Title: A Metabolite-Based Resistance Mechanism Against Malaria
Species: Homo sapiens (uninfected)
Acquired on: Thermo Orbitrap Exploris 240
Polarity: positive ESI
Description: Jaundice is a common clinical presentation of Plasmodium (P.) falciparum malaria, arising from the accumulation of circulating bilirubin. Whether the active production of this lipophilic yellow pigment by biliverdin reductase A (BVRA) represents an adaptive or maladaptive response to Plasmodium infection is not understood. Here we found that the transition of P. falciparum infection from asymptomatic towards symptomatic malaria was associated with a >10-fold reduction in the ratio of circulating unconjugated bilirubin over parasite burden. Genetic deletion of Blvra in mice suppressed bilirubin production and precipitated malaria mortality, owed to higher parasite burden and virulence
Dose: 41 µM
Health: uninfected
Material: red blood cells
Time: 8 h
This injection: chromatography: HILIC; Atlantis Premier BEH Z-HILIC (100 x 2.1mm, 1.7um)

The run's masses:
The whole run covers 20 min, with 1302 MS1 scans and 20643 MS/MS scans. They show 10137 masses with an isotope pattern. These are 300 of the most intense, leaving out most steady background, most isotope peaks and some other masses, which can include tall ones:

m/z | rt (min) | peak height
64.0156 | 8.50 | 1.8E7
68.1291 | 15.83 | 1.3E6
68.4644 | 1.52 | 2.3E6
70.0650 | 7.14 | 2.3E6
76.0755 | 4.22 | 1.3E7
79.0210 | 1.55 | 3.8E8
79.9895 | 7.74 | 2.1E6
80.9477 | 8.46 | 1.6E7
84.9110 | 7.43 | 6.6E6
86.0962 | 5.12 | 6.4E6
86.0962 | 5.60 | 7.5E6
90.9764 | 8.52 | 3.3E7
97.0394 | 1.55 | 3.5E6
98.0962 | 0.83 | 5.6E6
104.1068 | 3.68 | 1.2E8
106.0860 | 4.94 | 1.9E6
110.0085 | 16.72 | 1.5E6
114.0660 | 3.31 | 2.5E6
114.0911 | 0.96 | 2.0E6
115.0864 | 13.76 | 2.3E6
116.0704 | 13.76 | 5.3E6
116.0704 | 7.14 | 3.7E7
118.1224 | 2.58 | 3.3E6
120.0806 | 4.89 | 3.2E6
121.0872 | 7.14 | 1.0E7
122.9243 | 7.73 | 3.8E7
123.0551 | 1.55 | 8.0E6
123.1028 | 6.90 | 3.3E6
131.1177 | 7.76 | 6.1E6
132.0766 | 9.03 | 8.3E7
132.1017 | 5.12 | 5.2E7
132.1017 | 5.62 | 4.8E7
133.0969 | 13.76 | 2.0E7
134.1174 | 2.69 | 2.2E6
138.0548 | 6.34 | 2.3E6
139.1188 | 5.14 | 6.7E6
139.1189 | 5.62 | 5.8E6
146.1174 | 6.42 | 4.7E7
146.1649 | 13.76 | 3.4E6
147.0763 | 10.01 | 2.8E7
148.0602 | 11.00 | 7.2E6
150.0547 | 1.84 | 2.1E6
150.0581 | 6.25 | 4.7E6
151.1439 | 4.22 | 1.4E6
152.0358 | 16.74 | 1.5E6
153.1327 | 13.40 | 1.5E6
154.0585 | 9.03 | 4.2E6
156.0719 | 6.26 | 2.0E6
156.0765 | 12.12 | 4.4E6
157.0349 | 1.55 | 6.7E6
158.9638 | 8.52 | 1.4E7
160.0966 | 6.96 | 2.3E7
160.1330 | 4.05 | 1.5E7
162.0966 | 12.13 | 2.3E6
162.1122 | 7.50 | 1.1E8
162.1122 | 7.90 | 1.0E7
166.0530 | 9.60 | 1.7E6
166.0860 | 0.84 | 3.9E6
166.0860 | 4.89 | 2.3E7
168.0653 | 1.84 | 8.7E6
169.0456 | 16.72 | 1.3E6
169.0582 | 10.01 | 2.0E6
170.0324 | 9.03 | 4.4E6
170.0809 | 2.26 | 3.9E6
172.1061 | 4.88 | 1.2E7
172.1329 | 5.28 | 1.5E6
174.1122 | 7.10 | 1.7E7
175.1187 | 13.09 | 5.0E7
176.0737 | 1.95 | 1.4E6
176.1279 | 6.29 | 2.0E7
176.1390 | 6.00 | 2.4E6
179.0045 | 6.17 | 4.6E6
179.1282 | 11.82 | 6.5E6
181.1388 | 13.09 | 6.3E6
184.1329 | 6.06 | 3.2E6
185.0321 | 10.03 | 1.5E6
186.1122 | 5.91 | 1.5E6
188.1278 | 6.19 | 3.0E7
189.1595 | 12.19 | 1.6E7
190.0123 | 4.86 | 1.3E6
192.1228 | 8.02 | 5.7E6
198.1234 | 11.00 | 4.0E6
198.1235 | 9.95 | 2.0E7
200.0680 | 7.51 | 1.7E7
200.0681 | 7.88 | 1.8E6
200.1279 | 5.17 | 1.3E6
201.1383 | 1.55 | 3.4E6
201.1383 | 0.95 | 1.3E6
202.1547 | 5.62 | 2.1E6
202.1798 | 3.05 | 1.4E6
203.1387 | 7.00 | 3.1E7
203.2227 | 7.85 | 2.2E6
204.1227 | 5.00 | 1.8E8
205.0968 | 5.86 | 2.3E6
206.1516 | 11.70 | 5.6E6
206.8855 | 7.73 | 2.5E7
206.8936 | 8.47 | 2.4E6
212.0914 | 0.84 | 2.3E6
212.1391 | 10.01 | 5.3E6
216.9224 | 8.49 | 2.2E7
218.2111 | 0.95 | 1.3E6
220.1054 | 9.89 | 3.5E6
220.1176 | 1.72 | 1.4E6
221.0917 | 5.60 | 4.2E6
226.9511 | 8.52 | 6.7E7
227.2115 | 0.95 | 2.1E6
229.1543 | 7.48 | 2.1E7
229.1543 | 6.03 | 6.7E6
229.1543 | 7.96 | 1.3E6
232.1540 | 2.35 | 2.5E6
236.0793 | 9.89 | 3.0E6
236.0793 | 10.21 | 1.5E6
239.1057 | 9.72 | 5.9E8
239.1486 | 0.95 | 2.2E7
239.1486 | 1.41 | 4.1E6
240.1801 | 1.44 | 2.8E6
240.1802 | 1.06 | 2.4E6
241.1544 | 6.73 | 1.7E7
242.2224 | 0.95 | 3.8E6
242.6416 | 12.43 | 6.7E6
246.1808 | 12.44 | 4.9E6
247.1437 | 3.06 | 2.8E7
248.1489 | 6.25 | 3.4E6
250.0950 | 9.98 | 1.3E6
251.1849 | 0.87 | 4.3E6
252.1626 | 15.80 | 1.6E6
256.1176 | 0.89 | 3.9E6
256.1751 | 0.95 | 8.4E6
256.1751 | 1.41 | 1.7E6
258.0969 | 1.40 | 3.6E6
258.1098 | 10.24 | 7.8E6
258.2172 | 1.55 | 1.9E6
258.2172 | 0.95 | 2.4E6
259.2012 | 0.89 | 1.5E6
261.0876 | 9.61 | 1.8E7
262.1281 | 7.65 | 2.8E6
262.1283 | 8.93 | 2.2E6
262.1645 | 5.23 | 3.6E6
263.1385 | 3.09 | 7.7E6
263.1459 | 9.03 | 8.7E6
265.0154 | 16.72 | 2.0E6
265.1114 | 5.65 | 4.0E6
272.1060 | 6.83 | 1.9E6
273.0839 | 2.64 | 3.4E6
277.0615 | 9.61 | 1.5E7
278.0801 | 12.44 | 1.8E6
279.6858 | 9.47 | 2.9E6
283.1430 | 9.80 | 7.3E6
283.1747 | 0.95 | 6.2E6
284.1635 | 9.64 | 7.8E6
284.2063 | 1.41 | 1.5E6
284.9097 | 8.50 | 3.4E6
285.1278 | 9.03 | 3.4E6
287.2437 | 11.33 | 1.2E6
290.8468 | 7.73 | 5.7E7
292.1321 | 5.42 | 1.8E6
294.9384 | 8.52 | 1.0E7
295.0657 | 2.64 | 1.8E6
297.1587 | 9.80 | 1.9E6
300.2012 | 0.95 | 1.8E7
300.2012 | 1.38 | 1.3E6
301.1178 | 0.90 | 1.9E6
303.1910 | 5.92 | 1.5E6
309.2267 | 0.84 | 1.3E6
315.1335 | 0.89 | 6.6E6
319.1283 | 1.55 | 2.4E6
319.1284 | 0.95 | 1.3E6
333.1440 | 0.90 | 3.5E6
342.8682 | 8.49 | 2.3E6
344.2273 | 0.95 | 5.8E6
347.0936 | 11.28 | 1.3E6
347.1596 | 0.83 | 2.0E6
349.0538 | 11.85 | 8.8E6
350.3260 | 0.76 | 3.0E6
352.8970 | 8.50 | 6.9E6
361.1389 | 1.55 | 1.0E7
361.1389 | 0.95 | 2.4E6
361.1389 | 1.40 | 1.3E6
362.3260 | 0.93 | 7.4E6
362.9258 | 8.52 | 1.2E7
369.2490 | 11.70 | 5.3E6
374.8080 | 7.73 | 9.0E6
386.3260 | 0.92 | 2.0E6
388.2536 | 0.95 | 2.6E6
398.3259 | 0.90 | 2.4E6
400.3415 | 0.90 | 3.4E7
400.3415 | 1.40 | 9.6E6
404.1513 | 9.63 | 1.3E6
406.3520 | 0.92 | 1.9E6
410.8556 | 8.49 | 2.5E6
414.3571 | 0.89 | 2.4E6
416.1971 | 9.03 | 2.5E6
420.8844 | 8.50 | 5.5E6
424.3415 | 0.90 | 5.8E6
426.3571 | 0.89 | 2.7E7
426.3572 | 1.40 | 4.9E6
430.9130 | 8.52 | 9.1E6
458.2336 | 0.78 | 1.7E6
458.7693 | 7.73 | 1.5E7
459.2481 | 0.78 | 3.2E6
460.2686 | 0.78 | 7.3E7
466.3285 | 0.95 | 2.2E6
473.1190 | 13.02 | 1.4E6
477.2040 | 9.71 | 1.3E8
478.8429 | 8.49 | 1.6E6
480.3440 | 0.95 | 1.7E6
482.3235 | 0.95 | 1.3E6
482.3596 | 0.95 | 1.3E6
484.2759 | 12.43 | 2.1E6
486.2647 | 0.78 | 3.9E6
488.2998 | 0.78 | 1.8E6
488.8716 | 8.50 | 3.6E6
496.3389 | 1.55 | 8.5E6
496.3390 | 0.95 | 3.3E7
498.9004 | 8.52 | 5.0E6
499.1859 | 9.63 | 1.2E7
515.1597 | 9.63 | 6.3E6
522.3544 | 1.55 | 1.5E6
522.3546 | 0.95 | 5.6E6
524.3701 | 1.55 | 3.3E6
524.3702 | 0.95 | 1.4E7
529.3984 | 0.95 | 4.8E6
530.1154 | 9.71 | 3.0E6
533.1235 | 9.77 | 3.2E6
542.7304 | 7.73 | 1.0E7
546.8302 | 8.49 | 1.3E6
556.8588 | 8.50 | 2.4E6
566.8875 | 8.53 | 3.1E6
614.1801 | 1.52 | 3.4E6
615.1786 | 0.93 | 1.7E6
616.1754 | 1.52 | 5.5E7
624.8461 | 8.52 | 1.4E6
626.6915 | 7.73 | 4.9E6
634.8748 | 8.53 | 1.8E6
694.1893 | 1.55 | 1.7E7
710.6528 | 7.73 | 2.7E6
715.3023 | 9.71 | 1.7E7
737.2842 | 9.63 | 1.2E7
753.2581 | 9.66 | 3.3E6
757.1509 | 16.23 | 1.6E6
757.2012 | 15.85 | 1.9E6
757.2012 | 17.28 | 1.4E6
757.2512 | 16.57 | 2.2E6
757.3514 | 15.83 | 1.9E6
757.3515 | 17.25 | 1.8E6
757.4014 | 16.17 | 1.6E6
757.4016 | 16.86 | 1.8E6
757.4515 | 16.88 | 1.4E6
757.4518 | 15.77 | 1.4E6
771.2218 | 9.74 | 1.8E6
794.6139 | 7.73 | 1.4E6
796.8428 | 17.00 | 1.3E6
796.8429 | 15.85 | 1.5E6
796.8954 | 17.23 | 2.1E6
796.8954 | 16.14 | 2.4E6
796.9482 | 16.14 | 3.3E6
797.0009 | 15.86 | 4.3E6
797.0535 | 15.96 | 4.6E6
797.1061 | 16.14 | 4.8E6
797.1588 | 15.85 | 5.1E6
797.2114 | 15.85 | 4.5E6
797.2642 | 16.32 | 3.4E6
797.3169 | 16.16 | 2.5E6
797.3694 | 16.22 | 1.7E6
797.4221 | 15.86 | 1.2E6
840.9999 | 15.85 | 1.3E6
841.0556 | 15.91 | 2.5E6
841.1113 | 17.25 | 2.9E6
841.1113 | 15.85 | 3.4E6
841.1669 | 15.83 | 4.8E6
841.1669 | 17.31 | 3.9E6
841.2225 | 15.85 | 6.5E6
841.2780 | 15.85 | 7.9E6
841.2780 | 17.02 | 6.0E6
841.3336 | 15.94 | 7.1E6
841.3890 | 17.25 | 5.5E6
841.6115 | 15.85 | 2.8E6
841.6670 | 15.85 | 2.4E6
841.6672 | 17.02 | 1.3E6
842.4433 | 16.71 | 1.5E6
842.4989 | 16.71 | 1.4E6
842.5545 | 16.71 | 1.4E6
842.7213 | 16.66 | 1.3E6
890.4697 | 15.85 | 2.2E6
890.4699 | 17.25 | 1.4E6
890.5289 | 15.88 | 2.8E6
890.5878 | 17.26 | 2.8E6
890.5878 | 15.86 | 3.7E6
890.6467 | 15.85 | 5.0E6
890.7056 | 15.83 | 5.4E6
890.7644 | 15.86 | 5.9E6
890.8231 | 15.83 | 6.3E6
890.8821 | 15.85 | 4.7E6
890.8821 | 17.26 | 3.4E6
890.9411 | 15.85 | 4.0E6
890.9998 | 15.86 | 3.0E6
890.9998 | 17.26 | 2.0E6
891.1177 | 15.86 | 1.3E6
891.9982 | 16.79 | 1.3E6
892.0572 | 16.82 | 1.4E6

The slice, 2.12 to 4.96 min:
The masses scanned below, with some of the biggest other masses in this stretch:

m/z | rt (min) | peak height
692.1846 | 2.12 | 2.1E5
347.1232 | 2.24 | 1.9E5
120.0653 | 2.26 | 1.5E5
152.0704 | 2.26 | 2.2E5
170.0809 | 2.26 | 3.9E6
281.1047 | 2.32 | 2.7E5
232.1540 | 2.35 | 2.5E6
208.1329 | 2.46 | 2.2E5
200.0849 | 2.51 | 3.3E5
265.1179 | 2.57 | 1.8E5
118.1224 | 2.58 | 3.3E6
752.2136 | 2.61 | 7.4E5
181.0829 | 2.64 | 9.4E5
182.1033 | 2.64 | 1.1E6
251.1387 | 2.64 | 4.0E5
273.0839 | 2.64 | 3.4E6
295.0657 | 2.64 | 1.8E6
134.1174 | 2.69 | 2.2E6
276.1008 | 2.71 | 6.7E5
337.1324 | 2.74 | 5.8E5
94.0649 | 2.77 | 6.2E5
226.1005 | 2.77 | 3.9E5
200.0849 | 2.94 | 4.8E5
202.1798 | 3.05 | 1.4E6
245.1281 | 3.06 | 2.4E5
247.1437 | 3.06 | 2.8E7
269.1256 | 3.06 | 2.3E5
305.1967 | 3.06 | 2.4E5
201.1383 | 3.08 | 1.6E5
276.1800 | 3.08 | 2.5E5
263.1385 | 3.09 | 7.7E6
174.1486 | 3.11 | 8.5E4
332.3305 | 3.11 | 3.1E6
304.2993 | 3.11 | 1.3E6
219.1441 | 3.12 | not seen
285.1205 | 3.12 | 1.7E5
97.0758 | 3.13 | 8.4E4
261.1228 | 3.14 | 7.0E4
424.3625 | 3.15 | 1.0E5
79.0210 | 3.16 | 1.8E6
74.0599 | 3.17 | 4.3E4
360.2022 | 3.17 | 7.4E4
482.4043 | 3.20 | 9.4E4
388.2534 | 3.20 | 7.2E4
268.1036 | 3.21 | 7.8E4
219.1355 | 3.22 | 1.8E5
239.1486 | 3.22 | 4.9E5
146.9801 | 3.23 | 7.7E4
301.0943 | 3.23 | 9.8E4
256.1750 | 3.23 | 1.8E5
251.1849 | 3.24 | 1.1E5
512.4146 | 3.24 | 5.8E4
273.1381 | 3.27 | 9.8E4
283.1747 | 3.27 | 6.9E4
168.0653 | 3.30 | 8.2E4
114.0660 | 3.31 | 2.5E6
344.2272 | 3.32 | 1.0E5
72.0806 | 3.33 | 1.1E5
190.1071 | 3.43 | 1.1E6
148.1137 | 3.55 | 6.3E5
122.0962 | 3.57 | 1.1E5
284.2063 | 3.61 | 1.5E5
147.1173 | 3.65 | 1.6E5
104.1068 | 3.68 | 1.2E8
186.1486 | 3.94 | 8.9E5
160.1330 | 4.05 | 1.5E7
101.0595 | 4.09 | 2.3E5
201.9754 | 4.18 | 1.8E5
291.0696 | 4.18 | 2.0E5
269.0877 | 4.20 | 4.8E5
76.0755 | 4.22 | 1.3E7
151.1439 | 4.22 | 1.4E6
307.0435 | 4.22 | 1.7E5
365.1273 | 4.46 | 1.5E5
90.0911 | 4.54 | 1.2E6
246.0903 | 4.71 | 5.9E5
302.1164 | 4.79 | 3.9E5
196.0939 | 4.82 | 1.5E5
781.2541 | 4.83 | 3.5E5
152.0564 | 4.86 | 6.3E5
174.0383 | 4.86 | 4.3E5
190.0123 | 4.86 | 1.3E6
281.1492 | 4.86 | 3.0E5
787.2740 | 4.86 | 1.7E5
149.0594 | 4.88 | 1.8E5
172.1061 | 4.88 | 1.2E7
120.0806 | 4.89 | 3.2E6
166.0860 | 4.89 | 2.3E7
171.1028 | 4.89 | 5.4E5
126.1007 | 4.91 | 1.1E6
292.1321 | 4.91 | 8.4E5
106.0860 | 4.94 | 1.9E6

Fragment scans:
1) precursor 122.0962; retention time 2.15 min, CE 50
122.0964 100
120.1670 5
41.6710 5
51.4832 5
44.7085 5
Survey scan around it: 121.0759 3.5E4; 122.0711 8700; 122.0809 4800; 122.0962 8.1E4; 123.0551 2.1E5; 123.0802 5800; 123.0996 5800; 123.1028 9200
Composition C8H12N+; not identified further. A better scan would help confirm this.

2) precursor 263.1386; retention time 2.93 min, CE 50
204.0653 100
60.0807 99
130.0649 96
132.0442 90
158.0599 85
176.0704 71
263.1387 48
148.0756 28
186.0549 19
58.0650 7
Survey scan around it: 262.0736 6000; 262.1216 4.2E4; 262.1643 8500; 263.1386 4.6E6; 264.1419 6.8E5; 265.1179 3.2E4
Composition C14H19N2O3+; not identified further.
Peaks: 58.0650 = C3H8N+; 60.0807 = C3H10N+; 130.0649 = C9H8N+; 132.0442 = C8H6NO+; 148.0756 = C9H10NO+; 158.0599 = C10H8NO+; 176.0704 = C10H10NO2+; 186.0549 = C11H8NO2+; 204.0653 = C11H10NO3+; 263.1387 = C14H19N2O3+ precursor

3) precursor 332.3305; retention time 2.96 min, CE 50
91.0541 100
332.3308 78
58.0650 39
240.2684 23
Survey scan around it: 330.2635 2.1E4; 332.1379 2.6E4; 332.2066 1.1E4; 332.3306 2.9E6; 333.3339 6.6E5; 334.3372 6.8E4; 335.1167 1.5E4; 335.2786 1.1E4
Benzyl-dimethyl-tetradecylammonium, CCCCCCCCCCCCCC[N+](C)(C)Cc1ccccc1 or a close isomer (C23H42N, [M]+). Class: Benzene and substituted derivatives.
Peaks: 58.0650 = C3H8N+; 91.0541 = C7H7+; 240.2684 = C16H34N+; 332.3308 = C23H42N+ precursor

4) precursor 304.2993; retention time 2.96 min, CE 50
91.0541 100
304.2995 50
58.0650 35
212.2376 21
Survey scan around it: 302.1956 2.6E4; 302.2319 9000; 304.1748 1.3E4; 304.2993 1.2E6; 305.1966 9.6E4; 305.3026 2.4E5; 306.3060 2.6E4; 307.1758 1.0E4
Composition C21H38N+; not identified further. Class: Benzene and substituted derivatives.
Peaks: 58.0650 = C3H8N+; 91.0541 = C7H7+; 212.2376 = C14H30N+; 304.2995 = C21H38N+ precursor

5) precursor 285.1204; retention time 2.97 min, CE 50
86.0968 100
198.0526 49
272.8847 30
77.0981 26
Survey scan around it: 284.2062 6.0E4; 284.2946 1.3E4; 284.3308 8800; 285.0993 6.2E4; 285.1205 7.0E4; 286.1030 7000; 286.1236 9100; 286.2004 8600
Composition C14H18N2NaO3+; not identified further. Another ion of the same compound would help confirm this.
Peaks: 86.0968 = C5H12N+; 198.0526 = C10H9NNaO2+

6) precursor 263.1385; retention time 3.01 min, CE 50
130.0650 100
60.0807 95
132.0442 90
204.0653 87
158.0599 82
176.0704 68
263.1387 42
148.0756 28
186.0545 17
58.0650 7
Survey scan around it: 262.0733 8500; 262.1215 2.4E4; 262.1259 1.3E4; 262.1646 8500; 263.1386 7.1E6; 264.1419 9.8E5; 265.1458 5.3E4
Composition C14H19N2O3+; not identified further.
Peaks: 58.0650 = C3H8N+; 60.0807 = C3H10N+; 130.0650 = C9H8N+; 132.0442 = C8H6NO+; 148.0756 = C9H10NO+; 158.0599 = C10H8NO+; 176.0704 = C10H10NO2+; 186.0545 = C11H8NO2+; 204.0653 = C11H10NO3+; 263.1387 = C14H19N2O3+ precursor

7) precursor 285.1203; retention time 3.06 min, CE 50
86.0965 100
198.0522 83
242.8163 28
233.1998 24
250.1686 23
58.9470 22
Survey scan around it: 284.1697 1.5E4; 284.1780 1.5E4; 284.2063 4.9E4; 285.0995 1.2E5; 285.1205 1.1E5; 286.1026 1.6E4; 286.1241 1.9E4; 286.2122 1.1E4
Composition C14H18N2NaO3+; not identified further. Another ion of the same compound would help confirm this.
Peaks: 86.0965 = C5H12N+; 198.0522 = C10H9NNaO2+

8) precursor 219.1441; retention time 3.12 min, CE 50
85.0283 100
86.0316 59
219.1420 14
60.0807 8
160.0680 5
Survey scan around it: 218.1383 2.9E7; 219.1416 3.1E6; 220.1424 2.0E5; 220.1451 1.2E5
By mass alone: 60.0807 C3H10N+. No formula scored well. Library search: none.

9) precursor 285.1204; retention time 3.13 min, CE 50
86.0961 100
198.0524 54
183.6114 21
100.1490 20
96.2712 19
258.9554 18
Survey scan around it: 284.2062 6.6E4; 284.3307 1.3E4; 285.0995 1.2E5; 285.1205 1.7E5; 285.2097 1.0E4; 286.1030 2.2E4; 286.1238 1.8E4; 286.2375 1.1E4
Composition C14H18N2NaO3+; not identified further. Another ion of the same compound would help confirm this.
Peaks: 86.0961 = C5H12N+; 198.0524 = C10H9NNaO2+

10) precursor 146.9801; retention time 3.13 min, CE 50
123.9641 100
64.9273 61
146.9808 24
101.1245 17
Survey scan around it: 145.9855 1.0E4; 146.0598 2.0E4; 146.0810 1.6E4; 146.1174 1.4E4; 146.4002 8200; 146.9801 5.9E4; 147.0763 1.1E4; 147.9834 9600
Reads as inorganic or metal-containing ion. A better scan would help confirm this.

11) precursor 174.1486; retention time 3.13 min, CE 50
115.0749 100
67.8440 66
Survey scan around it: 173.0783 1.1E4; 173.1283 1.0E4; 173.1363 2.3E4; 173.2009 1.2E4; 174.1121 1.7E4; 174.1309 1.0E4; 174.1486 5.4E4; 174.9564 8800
Composition C9H20NO2+; not identified further. A better scan would help confirm this.
Peaks: 115.0749 = C6H11O2+

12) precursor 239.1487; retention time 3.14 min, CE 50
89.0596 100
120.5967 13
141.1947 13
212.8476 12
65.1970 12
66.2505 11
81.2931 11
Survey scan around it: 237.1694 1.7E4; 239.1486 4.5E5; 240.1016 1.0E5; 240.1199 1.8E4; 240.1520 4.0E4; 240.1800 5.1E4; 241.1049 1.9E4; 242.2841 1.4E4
Likely formula C10H22O6 ([M+H]+, ion C10H23O6+). A better scan would help confirm this.
Peaks: 89.0596 = C4H9O2+
Candidates for C10H22O6 [M+H]+, with the chance of each: pentaethylene glycol, OCCOCCOCCOCCOCCO, p=0.41; something else, p=0.59

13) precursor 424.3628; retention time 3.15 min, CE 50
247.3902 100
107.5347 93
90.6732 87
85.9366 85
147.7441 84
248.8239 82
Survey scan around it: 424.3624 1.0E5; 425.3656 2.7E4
Ion formula probably C22H50NO6+. A better scan would help confirm this. Much of the strong signal is not assigned to this ion.

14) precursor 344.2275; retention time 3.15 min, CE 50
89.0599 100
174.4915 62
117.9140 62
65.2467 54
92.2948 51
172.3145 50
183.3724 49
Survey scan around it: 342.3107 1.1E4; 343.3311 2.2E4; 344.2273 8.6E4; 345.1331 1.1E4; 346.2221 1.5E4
Ion formula probably C14H34NO8+. A better scan would help confirm this. Much of the strong signal is not assigned to this ion.

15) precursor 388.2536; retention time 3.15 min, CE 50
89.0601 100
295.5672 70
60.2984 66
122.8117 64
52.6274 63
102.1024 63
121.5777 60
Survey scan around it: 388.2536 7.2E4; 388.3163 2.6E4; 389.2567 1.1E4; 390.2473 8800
Ion formula probably C16H38NO9+. A better scan would help confirm this. Much of the strong signal is not assigned to this ion.

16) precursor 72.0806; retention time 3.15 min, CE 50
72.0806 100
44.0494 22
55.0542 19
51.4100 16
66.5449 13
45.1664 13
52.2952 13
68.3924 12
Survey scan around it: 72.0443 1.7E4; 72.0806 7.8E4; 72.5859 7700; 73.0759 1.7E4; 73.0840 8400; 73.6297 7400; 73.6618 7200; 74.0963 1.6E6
Likely formula C4H9N ([M+H]+, ion C4H10N+).

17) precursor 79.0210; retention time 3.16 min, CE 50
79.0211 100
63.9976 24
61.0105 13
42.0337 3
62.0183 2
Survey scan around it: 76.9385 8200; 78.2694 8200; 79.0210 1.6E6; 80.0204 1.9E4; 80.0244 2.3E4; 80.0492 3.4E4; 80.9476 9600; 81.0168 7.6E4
[M+H]+ of C2H6OS, probably Dimethyl sulfoxide, C[S+](C)[O-].
Peaks: 61.0105 = C2H5S+; 79.0211 = C2H7OS+ precursor
Candidates for C2H6OS [M+H]+, with the chance of each: Dimethyl sulfoxide, C[S+](C)[O-], p=0.90; something else, p=0.10

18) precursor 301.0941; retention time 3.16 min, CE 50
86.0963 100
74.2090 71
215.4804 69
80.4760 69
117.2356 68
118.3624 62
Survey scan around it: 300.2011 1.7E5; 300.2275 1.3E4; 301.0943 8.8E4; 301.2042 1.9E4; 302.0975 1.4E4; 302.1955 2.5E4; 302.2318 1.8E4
Composition C14H18KN2O3+; not identified further. Another ion of the same compound would help confirm this. Much of the strong signal is not assigned to this ion.

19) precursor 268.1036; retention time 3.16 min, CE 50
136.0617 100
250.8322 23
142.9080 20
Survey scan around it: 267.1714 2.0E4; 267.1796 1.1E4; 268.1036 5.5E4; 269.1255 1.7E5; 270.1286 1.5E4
Likely formula C10H13N5O4 ([M+H]+, ion C10H14N5O4+).
Peaks: 136.0617 = C5H6N5+
Candidates for C10H13N5O4 [M+H]+, with the chance of each: 2-(hydroxymethyl)-5-(2-imino-1H-purin-9-yl)oxolane-3,4-diol, N=c1nc2c(c[nH]1)ncn2C1OC(CO)C(O)C1O, p=0.24; Adenosine, Nc1ncnc2c1ncn2C1OC(CO)C(O)C1O, p=0.06; 2-(6-aminopurin-9-yl)oxane-3,4,5-triol, Nc1ncnc2c1ncn2C1OCC(O)C(O)C1O, p=0.05; something else, p=0.65

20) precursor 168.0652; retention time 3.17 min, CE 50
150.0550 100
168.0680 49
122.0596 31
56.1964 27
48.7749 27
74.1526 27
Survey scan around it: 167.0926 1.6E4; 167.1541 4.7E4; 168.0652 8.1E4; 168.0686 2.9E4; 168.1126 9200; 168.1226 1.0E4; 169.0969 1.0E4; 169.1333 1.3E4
Likely formula C8H9NO3 ([M+H]+, ion C8H10NO3+).
Peaks: 122.0596 = C7H8NO+; 150.0550 = C8H8NO2+
Candidates for C8H9NO3 [M+H]+, with the chance of each: Pyridoxal, Cc1ncc(CO)c(C=O)c1O, p=0.30; 2-Amino-5-methoxybenzoic acid, COc1ccc(N)c(C(=O)O)c1, p=0.10; something else, p=0.60

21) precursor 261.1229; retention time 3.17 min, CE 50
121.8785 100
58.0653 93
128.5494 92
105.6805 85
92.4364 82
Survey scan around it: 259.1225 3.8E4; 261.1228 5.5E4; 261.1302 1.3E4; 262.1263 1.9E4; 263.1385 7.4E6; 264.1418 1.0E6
Ion formula probably C14H17N2O3+. A better scan would help confirm this. Much of the strong signal is not assigned to this ion.

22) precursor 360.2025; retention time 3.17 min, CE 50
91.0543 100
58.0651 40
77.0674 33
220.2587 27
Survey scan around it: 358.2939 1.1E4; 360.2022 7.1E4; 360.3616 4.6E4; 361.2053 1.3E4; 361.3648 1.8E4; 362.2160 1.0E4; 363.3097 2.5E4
Ion formula probably C18H26N5O3+.
Peaks: 58.0651 = C3H8N+; 91.0543 = C7H7+

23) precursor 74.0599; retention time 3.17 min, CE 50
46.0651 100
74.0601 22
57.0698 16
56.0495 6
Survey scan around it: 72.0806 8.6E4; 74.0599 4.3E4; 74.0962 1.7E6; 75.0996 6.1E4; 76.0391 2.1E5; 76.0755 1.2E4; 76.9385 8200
Likely formula C3H7NO ([M+H]+, ion C3H8NO+). The spectrum may be mixed.
Peaks: 46.0651 = C2H8N+; 56.0495 = C3H6N+; 74.0601 = C3H8NO+ precursor
Candidates for C3H7NO [M+H]+, with the chance of each: Dimethylformamide, CN(C)C=O, p=0.49; N-Methylacetamide, CNC(C)=O, p=0.11; something else, p=0.40

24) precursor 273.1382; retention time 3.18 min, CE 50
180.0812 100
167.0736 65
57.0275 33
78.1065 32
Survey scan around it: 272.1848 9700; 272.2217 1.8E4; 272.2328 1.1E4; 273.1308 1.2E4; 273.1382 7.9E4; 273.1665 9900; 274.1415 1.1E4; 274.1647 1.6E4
Composition C19H17N2+; not identified further. A better scan would help confirm this.
Peaks: 167.0736 = C12H9N+•; 180.0812 = C13H10N+
Candidates for C19H16N2 [M+H]+, with the chance of each: N,N'-diphenylbenzenecarboximidamide, c1ccc(N=C(Nc2ccccc2)c2ccccc2)cc1, p=0.21; N-(benzhydrylideneamino)aniline, c1ccc(NN=C(c2ccccc2)c2ccccc2)cc1, p=0.05; something else, p=0.74

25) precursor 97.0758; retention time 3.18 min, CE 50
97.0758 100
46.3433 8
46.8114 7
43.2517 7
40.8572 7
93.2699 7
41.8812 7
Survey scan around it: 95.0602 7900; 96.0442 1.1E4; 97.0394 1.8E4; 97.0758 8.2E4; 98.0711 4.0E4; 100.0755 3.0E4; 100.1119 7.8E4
Composition C5H9N2+; not identified further. A better scan would help confirm this.

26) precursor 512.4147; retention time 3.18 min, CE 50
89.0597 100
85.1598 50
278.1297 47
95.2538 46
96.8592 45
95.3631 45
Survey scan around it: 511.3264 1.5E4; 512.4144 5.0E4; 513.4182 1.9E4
Ion formula probably C26H58NO8+. A better scan would help confirm this. Much of the strong signal is not assigned to this ion.

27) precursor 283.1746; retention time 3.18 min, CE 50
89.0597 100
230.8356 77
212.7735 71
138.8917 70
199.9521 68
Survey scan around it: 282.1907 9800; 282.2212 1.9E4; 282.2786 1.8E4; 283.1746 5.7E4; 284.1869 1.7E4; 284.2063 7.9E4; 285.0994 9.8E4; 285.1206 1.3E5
[M+H]+ of C12H26O7; a weak lead is Hexaethylene glycol, OCCOCCOCCOCCOCCOCCO or something close to it. Much of the strong signal is not assigned to this ion.

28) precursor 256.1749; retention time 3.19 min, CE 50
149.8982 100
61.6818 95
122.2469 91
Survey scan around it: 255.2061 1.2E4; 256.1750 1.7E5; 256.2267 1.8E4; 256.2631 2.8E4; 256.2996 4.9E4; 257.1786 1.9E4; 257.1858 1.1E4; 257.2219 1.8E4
Composition C10H26NO6+; not identified further. Another ion of the same compound would help confirm this. Much of the strong signal is not assigned to this ion.

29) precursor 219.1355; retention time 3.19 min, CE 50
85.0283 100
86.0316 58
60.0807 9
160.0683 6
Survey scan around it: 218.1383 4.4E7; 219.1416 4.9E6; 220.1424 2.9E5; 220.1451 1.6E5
By mass alone: 85.0283 C4H5O2+, 60.0807 C3H10N+. No formula scored well. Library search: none. The spectrum may be mixed.

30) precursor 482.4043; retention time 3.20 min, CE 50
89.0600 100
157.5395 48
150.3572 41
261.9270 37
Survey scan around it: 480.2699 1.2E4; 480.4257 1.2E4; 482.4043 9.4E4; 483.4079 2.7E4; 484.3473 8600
Composition C25H56NO7+; not identified further. A better scan would help confirm this. Much of the strong signal is not assigned to this ion.

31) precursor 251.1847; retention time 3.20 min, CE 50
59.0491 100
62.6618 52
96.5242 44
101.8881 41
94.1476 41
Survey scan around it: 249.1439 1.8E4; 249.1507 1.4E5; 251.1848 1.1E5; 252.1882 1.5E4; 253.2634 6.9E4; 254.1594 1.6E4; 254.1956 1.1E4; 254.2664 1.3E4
Composition C12H27O5+; not identified further. A better scan would help confirm this. Much of the strong signal is not assigned to this ion.

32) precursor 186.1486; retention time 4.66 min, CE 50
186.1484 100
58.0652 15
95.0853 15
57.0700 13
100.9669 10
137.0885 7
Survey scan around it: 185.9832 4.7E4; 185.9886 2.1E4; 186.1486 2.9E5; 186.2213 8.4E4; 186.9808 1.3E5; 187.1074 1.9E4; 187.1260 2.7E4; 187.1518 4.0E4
Composition C10H20NO2+; not identified further.
Peaks: 57.0700 = C4H9+; 58.0652 = C3H8N+; 95.0853 = C7H11+; 186.1484 = C10H20NO2+ precursor

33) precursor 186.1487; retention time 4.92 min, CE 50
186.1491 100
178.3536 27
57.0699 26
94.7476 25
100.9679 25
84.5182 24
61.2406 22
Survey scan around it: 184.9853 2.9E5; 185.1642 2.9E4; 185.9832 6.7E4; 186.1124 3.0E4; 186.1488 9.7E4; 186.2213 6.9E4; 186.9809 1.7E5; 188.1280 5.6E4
Ion formula probably C10H20NO2+. The spectrum may be mixed.

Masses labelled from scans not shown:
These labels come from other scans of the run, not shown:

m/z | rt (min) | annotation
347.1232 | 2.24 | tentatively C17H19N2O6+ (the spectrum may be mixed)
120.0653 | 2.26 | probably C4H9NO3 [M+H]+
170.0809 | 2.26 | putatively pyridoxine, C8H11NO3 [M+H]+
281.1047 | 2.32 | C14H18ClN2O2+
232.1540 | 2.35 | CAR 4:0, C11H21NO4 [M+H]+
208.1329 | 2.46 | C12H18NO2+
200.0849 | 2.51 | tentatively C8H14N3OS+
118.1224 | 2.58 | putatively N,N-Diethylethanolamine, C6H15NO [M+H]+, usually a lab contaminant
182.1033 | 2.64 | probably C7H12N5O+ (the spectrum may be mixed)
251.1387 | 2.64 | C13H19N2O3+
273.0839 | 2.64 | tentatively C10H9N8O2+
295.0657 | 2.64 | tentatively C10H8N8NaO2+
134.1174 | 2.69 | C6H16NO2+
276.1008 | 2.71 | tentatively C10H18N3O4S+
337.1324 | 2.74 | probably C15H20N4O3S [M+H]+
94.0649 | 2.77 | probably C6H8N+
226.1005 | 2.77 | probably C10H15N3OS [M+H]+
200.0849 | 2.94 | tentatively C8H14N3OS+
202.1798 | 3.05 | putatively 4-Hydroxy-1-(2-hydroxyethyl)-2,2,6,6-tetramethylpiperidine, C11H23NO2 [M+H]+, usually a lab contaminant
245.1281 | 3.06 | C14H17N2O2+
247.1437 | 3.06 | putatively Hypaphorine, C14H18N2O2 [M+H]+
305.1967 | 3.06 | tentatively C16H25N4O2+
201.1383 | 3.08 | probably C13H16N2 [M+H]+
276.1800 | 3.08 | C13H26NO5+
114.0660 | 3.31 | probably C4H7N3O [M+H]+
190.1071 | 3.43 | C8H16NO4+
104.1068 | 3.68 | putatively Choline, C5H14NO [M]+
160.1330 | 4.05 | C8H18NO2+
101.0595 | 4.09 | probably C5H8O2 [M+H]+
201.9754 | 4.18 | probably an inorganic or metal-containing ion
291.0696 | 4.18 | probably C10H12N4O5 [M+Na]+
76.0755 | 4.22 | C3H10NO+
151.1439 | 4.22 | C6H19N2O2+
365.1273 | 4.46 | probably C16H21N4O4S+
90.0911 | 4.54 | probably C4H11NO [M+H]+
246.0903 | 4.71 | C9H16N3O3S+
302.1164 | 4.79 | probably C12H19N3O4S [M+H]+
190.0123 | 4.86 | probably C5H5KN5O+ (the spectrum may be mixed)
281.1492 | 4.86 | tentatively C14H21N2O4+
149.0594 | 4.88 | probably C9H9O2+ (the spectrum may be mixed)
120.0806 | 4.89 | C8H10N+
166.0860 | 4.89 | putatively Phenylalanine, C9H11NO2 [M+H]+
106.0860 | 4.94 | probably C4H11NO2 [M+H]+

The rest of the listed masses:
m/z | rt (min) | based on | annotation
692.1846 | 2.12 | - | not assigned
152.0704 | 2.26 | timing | probably [M+H-H2O]+ of the molecule that gives 170.0809 (putatively pyridoxine)
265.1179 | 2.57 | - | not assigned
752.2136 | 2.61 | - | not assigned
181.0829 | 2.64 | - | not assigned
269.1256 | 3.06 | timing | probably [M+Na]+ of the molecule that gives 247.1437 (putatively Hypaphorine)
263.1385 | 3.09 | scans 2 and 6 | C14H19N2O3+
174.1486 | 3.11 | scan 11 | probably C9H20NO2+
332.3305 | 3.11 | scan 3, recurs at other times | Benzyl-dimethyl-tetradecylammonium or an isomer, C23H42N [M]+, usually a lab contaminant (perhaps background, or a peak's tail)
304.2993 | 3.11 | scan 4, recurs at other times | C21H38N+ (perhaps background, or a peak's tail)
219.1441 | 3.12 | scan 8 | not assigned
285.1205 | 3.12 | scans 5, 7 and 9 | probably C14H18N2NaO3+
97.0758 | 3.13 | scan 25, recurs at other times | probably C5H9N2+ (perhaps background, or a peak's tail)
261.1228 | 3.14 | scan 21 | tentatively C14H17N2O3+ (the spectrum may be mixed)
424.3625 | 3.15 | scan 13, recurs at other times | tentatively C22H50NO6+ (the spectrum may be mixed) (perhaps background, or a peak's tail)
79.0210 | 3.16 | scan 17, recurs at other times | likely Dimethyl sulfoxide, C2H6OS [M+H]+, usually a lab contaminant (perhaps background, or a peak's tail)
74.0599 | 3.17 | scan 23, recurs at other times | probably C3H7NO [M+H]+ (the spectrum may be mixed) (perhaps background, or a peak's tail)
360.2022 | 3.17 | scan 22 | tentatively C18H26N5O3+
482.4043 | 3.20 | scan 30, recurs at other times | probably C25H56NO7+ (the spectrum may be mixed) (perhaps background, or a peak's tail)
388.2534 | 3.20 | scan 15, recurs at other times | tentatively C16H38NO9+ (the spectrum may be mixed) (perhaps background, or a peak's tail)
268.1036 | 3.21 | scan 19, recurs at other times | probably C10H13N5O4 [M+H]+ (perhaps background, or a peak's tail)
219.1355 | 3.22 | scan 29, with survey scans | probably an isotope peak of 218.1383
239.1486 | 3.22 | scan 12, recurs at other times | probably C10H22O6 [M+H]+ (perhaps background, or a peak's tail)
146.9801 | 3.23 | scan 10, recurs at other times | probably an inorganic or metal-containing ion (perhaps background, or a peak's tail)
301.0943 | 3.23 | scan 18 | probably C14H18KN2O3+ (the spectrum may be mixed)
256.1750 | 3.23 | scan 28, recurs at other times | probably C10H26NO6+ (the spectrum may be mixed) (perhaps background, or a peak's tail)
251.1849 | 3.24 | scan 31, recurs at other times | probably C12H27O5+ (the spectrum may be mixed) (perhaps background, or a peak's tail)
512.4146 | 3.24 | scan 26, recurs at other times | tentatively C26H58NO8+ (the spectrum may be mixed) (perhaps background, or a peak's tail)
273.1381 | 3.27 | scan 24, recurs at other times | probably C19H17N2+ (perhaps background, or a peak's tail)
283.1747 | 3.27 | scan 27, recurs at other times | tentatively Hexaethylene glycol or an isomer, C12H26O7 [M+H]+ (the spectrum may be mixed), usually a lab contaminant (perhaps background, or a peak's tail)
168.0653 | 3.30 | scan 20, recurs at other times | probably C8H9NO3 [M+H]+ (perhaps background, or a peak's tail)
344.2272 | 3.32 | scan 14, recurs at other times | tentatively C14H34NO8+ (the spectrum may be mixed) (perhaps background, or a peak's tail)
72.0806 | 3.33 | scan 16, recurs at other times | probably C4H9N [M+H]+ (perhaps background, or a peak's tail)
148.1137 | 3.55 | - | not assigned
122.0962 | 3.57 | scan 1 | probably C8H12N+
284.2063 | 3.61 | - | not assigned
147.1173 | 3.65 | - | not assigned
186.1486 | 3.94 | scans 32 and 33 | C10H20NO2+
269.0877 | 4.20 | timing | probably [M+H]+ of the molecule that gives 291.0696 (C10H12N4O5)
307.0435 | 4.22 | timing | probably [M+K]+ of the molecule that gives 291.0696 (C10H12N4O5)
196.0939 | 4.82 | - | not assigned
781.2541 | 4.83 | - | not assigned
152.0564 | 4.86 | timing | probably [M+H]+ of the molecule that gives 190.0123 (C5H5N5O)
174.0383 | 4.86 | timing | probably [M+Na]+ of the molecule that gives 190.0123 (C5H5N5O)
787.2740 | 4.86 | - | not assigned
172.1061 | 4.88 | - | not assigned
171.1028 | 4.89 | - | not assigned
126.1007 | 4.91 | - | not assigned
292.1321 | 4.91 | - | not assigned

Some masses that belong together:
- At 2.26 min, 2 masses probably come from one molecule, putatively pyridoxine (C8H11NO3): 170.0809 [M+H]+ and 152.0704 [M+H-H2O]+.
- At 3.06 min, 2 masses probably come from one molecule, putatively Hypaphorine (C14H18N2O2): 247.1437 [M+H]+ and 269.1256 [M+Na]+.
- At 4.18 min, 3 masses probably come from one molecule, C10H12N4O5: 291.0696 [M+Na]+, 269.0877 [M+H]+ and 307.0435 [M+K]+.
- At 4.86 min, 3 masses probably come from one molecule, C5H5N5O: 190.0123 [M+K]+, 152.0564 [M+H]+ and 174.0383 [M+Na]+.